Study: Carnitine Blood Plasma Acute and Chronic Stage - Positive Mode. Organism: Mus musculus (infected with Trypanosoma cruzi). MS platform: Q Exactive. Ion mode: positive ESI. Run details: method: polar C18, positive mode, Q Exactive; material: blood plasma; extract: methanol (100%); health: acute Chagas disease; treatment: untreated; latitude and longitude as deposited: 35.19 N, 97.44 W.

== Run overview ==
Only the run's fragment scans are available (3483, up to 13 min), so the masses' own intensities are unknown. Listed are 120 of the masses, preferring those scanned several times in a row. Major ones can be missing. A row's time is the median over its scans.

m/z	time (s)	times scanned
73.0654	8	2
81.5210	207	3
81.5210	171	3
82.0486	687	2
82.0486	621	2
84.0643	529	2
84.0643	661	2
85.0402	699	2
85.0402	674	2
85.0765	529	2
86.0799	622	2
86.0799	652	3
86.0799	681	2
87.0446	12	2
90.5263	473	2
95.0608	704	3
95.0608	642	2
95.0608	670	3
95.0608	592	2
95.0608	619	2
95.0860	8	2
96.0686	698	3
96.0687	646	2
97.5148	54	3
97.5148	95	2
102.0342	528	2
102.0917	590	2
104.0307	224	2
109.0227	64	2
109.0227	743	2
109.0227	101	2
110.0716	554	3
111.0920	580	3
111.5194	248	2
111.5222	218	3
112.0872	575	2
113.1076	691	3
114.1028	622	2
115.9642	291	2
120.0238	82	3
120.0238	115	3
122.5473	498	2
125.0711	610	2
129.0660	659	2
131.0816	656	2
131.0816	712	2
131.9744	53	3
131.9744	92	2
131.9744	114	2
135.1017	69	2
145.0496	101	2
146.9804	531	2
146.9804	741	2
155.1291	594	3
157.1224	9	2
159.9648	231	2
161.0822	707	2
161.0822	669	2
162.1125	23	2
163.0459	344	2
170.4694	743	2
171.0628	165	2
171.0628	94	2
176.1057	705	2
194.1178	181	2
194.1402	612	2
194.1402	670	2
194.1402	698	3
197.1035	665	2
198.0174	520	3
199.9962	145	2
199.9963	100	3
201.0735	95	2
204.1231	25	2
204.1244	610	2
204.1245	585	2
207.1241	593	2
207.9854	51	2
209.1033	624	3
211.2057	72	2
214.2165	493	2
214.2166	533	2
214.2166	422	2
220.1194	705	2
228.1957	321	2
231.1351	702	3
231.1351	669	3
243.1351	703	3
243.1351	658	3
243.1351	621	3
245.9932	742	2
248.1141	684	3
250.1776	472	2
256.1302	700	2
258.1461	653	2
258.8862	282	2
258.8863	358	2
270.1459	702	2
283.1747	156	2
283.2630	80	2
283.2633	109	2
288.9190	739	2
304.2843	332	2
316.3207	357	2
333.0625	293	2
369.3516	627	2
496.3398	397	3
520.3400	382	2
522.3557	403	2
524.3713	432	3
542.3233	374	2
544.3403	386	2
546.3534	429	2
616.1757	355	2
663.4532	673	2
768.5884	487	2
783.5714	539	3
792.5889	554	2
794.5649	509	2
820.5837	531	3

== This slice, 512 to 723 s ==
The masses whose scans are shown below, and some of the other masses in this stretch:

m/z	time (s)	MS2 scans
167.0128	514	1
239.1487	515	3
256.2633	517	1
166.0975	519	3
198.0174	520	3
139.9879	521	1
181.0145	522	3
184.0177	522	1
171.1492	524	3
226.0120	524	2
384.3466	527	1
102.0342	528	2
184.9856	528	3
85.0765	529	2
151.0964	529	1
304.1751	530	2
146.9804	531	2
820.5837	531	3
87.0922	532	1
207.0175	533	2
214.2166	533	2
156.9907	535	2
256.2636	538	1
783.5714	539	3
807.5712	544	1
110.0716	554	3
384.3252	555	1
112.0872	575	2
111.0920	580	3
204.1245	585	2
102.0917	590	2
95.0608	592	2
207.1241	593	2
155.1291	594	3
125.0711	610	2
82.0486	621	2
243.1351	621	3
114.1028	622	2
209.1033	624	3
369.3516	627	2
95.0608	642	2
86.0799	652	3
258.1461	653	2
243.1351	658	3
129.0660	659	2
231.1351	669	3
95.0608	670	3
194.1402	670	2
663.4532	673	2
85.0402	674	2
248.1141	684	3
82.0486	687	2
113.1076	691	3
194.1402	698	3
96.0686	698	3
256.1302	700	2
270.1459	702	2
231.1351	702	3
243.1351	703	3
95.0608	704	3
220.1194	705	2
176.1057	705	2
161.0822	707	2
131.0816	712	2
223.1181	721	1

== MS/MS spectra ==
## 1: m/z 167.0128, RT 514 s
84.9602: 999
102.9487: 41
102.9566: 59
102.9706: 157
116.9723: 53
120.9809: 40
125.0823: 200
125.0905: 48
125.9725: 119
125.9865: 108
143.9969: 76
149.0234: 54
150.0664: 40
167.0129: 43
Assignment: Likely inorganic or metal-containing ion. (p = 0.80)

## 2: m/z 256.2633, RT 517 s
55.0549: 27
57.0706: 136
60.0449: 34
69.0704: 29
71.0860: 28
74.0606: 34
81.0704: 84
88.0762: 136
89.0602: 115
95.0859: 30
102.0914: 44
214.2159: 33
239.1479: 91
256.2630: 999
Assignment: Tentatively Palmitamide, CCCCCCCCCCCCCCCC(N)=O or a related isomer (C16H33NO, [M+H]+). (p = 0.58).
Assigned peaks: m/z 256.2630 C16H34NO+ (precursor); m/z 102.0914 C5H12NO+; m/z 95.0859 C7H11+; m/z 88.0762 C4H10NO+; m/z 81.0704 C6H9+; m/z 74.0606 C3H8NO+; m/z 71.0860 C5H11+; m/z 69.0704 C5H9+; m/z 60.0449 C2H6NO+; m/z 57.0706 C4H9+; m/z 55.0549 C4H7+

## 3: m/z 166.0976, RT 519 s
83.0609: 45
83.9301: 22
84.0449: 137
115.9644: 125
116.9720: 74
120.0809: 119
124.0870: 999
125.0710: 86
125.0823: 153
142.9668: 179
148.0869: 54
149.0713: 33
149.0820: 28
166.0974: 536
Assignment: Likely formula C8H11N3O ([M+H]+, ion C8H12N3O+). (p = 0.87).
Possible structures for C8H11N3O [M+H]+ (probability): N-(2,5-dimethylpyrimidin-4-yl)acetamide, CC(=O)Nc1nc(C)ncc1C (in silico) 0.08; N-(4,6-dimethylpyrimidin-2-yl)acetamide, CC(=O)Nc1nc(C)cc(C)n1 0.04; other 0.88
Assigned peaks: m/z 166.0974 C8H12N3O+ (precursor); m/z 148.0869 C8H10N3+ (H2O lost); m/z 125.0710 C6H9N2O+ (C2H3N lost); m/z 124.0870 C6H10N3+ (C2H2O lost); m/z 84.0449 C4H6NO+ (C4H6N2 lost); m/z 83.0609 C4H7N2+ (C4H5NO lost)

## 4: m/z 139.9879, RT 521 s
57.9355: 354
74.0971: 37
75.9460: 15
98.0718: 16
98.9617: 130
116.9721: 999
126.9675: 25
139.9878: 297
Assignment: Likely inorganic or metal-containing ion. (p = 0.80)

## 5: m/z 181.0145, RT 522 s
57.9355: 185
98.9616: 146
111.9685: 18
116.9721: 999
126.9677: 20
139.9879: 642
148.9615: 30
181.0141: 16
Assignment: Likely inorganic or metal-containing ion. (p = 0.80)

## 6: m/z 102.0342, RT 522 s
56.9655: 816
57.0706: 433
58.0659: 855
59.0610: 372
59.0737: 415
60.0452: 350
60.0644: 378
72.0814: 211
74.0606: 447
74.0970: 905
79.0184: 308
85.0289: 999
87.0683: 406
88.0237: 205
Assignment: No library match. No confident formula.

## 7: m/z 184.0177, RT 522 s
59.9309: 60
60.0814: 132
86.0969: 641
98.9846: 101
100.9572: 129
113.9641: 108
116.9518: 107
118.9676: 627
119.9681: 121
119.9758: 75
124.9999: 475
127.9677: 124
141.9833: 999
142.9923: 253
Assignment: Likely inorganic or metal-containing ion. (p = 0.80)

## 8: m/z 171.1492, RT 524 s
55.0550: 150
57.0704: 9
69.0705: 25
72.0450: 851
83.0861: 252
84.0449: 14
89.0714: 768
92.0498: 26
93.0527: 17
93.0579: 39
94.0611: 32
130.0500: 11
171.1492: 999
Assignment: Likely formula C9H18N2O ([M+H]+, ion C9H19N2O+). (p = 0.89).
Possible structures for C9H18N2O [M+H]+ (probability): 3-Cyclohexyl-1,1-dimethylurea, CN(C)C(=O)NC1CCCCC1 0.28; other 0.72
Assigned peaks: m/z 171.1492 C9H19N2O+ (precursor); m/z 89.0714 C3H9N2O+ (C6H10 lost); m/z 83.0861 C6H11+ (C3H8N2O lost); m/z 72.0450 C3H6NO+ (C6H13N lost); m/z 55.0550 C4H7+

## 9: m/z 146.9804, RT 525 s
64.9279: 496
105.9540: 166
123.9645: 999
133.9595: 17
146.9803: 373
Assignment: Likely inorganic or metal-containing ion. (p = 0.80)

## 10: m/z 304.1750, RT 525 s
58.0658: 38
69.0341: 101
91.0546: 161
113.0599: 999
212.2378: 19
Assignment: [M+NH4]+ of C14H22O6, probably C=C(C)C(=O)OCCOCCOCCOC(=O)C(=C)C. (p = 0.75).
Possible structures for C14H22O6 [M+NH4]+ (probability): C=C(C)C(=O)OCCOCCOCCOC(=O)C(=C)C 0.75; other 0.25
Assigned peaks: m/z 113.0599 C6H9O2+; m/z 91.0546 C7H7+; m/z 69.0341 C4H5O+

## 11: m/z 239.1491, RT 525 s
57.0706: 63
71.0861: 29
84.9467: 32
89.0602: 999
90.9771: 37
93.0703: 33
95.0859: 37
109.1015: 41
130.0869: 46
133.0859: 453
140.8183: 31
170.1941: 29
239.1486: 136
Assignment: [M+H]+ of C10H22O6, probably pentaethylene glycol, OCCOCCOCCOCCOCCO. (p = 0.89).
Possible structures for C10H22O6 [M+H]+ (probability): pentaethylene glycol, OCCOCCOCCOCCOCCO 0.89; other 0.11
Assigned peaks: m/z 239.1486 C10H23O6+ (precursor); m/z 133.0859 C6H13O3+; m/z 109.1015 C8H13+; m/z 89.0602 C4H9O2+; m/z 57.0706 C4H9+

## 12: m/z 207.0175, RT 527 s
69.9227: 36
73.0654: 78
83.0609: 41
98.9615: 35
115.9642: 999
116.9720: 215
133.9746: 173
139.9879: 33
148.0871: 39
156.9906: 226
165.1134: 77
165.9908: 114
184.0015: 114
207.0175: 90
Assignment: Likely inorganic or metal-containing ion. (p = 0.80)

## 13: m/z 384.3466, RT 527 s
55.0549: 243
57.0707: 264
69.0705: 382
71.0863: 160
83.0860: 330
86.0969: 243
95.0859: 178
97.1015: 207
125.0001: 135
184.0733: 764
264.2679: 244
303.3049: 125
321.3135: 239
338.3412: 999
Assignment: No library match. No confident formula. Precursor loses CH2O2 to 338.3412. By mass alone: 97.1015 C7H13+, 95.0859 C7H11+, 86.0969 C5H12N+, 83.0860 C6H11+, 71.0863 C5H11+, 69.0705 C5H9+, 57.0707 C4H9+, 55.0549 C4H7+.

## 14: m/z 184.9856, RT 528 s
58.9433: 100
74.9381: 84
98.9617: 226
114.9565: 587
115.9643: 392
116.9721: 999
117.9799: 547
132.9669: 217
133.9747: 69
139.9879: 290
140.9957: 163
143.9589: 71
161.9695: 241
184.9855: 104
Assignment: Likely inorganic or metal-containing ion. (p = 0.80)

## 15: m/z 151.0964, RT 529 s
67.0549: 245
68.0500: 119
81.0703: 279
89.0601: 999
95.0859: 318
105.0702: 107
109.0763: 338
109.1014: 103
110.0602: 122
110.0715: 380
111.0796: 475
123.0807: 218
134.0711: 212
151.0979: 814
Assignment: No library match. No confident formula. Precursor loses NH3 to 134.0711. By mass alone: 134.0711 C7H8N3+, 110.0715 C5H8N3+, 109.0763 C6H9N2+, 89.0601 C4H9O2+, 68.0500 C4H6N+. Possible markers: 110.0715 (histidine immonium), 89.0601 (polyethylene glycol unit).

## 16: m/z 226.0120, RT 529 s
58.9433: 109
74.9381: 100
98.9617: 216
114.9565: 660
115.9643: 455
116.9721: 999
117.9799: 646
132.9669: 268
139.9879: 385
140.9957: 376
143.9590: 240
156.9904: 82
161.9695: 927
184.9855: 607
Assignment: Likely inorganic or metal-containing ion. (p = 0.80)

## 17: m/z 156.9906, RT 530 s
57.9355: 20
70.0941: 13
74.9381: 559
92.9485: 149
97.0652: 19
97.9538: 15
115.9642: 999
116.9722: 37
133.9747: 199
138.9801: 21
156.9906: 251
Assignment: Likely inorganic or metal-containing ion. (p = 0.80)

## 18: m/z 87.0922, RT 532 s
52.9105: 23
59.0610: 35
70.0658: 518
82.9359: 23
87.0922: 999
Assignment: Likely formula C4H10N2 ([M+H]+, ion C4H11N2+). (p = 0.71).
Assigned peaks: m/z 87.0922 C4H11N2+ (precursor); m/z 70.0658 C4H8N+ (NH3 lost); m/z 59.0610 C2H7N2+ (C2H4 lost)

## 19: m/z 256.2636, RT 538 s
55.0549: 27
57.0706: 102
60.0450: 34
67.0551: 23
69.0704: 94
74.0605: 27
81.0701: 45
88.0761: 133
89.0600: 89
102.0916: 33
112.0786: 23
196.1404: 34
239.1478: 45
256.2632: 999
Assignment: Tentatively Palmitamide, CCCCCCCCCCCCCCCC(N)=O or a related isomer (C16H33NO, [M+H]+). (p = 0.56).
Assigned peaks: m/z 256.2632 C16H34NO+ (precursor); m/z 102.0916 C5H12NO+; m/z 88.0761 C4H10NO+; m/z 81.0701 C6H9+; m/z 74.0605 C3H8NO+; m/z 69.0704 C5H9+; m/z 67.0551 C5H7+; m/z 60.0450 C2H6NO+; m/z 57.0706 C4H9+; m/z 55.0549 C4H7+

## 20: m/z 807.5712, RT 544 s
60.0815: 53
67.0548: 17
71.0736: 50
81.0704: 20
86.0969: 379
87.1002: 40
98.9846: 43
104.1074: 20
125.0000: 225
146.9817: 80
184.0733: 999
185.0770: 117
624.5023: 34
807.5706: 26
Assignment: Tentative composition C44H82NNaO8P+. (p = 0.81) Likely class: Glycerophospholipids. The selected precursor is its M+1 isotope peak.

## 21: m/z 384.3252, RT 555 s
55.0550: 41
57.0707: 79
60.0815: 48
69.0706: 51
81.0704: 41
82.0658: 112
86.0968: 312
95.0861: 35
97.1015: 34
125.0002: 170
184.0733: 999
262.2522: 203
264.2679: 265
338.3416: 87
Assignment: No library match. No confident formula. By mass alone: 86.0968 C5H12N+, 82.0658 C5H8N+, 69.0706 C5H9+, 57.0707 C4H9+.

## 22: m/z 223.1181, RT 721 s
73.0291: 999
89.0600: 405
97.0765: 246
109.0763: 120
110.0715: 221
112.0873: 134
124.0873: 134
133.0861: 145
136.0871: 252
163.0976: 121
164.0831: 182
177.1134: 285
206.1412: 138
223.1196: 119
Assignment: [M+H]+ of C9H18O6, probably 2-[2-[2-(2-hydroxyethoxy)ethoxy]ethoxy]ethyl formate, O=COCCOCCOCCOCCO. (p = 0.74).
Possible structures for C9H18O6 [M+H]+ (probability): 2-[2-[2-(2-hydroxyethoxy)ethoxy]ethoxy]ethyl formate, O=COCCOCCOCCOCCO 0.74; other 0.26
Assigned peaks: m/z 223.1196 C9H19O6+ (precursor); m/z 177.1134 C8H17O4+ (CH2O2 lost); m/z 163.0976 C7H15O4+ (C2H4O2 lost); m/z 133.0861 C6H13O3+ (C3H6O3 lost); m/z 89.0600 C4H9O2+; m/z 73.0291 C3H5O2+

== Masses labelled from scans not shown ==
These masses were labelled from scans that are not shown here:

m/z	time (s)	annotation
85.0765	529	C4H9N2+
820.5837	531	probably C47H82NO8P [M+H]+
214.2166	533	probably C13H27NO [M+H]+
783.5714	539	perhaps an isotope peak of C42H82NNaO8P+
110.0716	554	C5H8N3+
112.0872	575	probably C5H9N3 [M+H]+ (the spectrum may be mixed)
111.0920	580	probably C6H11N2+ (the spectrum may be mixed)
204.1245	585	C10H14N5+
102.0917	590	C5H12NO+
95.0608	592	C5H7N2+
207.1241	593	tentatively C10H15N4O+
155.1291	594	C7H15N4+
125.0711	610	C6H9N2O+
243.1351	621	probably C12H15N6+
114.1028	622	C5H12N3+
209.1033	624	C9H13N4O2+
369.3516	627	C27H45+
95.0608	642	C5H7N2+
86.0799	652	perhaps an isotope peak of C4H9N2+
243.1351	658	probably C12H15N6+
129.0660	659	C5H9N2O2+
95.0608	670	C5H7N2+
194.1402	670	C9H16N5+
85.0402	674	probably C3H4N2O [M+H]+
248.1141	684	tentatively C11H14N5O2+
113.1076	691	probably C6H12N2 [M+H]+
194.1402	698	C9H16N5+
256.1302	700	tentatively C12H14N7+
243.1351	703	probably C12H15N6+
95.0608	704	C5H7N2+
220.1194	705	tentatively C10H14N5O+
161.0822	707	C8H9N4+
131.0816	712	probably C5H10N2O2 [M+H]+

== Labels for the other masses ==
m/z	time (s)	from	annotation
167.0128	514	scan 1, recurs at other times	probably an inorganic or metal-containing ion (perhaps background, or a peak's tail)
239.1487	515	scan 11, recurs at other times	likely pentaethylene glycol, C10H22O6 [M+H]+, usually a lab contaminant (perhaps background, or a peak's tail)
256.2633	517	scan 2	tentatively Palmitamide or an isomer, C16H33NO [M+H]+, usually a lab contaminant
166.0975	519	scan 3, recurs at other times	probably C8H11N3O [M+H]+ (perhaps background, or a peak's tail)
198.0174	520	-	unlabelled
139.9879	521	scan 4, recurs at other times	probably an inorganic or metal-containing ion (perhaps background, or a peak's tail)
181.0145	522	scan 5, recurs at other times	probably an inorganic or metal-containing ion (perhaps background, or a peak's tail)
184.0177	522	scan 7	probably an inorganic or metal-containing ion
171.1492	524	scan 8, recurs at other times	probably C9H18N2O [M+H]+ (perhaps background, or a peak's tail)
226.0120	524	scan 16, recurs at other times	probably an inorganic or metal-containing ion (perhaps background, or a peak's tail)
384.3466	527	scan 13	unlabelled
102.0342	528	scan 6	unlabelled
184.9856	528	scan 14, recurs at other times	probably an inorganic or metal-containing ion (perhaps background, or a peak's tail)
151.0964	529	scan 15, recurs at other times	unlabelled (perhaps background, or a peak's tail)
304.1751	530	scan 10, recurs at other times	likely C=C(C)C(=O)OCCOCCOCCOC(=O)C(=C)C, C14H22O6 [M+NH4]+, usually a lab contaminant (perhaps background, or a peak's tail)
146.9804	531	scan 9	probably an inorganic or metal-containing ion
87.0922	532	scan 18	probably C4H10N2 [M+H]+
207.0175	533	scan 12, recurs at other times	probably an inorganic or metal-containing ion (perhaps background, or a peak's tail)
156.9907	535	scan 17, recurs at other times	probably an inorganic or metal-containing ion (perhaps background, or a peak's tail)
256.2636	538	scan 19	tentatively Palmitamide or an isomer, C16H33NO [M+H]+, usually a lab contaminant
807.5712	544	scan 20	perhaps an isotope peak of C44H82NNaO8P+
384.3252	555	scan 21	unlabelled
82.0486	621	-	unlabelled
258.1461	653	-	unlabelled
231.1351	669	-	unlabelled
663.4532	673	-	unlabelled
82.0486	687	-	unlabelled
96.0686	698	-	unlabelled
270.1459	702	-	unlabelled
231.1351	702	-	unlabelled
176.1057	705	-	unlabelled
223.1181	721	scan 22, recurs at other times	likely 2-[2-[2-(2-hydroxyethoxy)ethoxy]ethoxy]ethyl formate, C9H18O6 [M+H]+, usually a lab contaminant (perhaps background, or a peak's tail)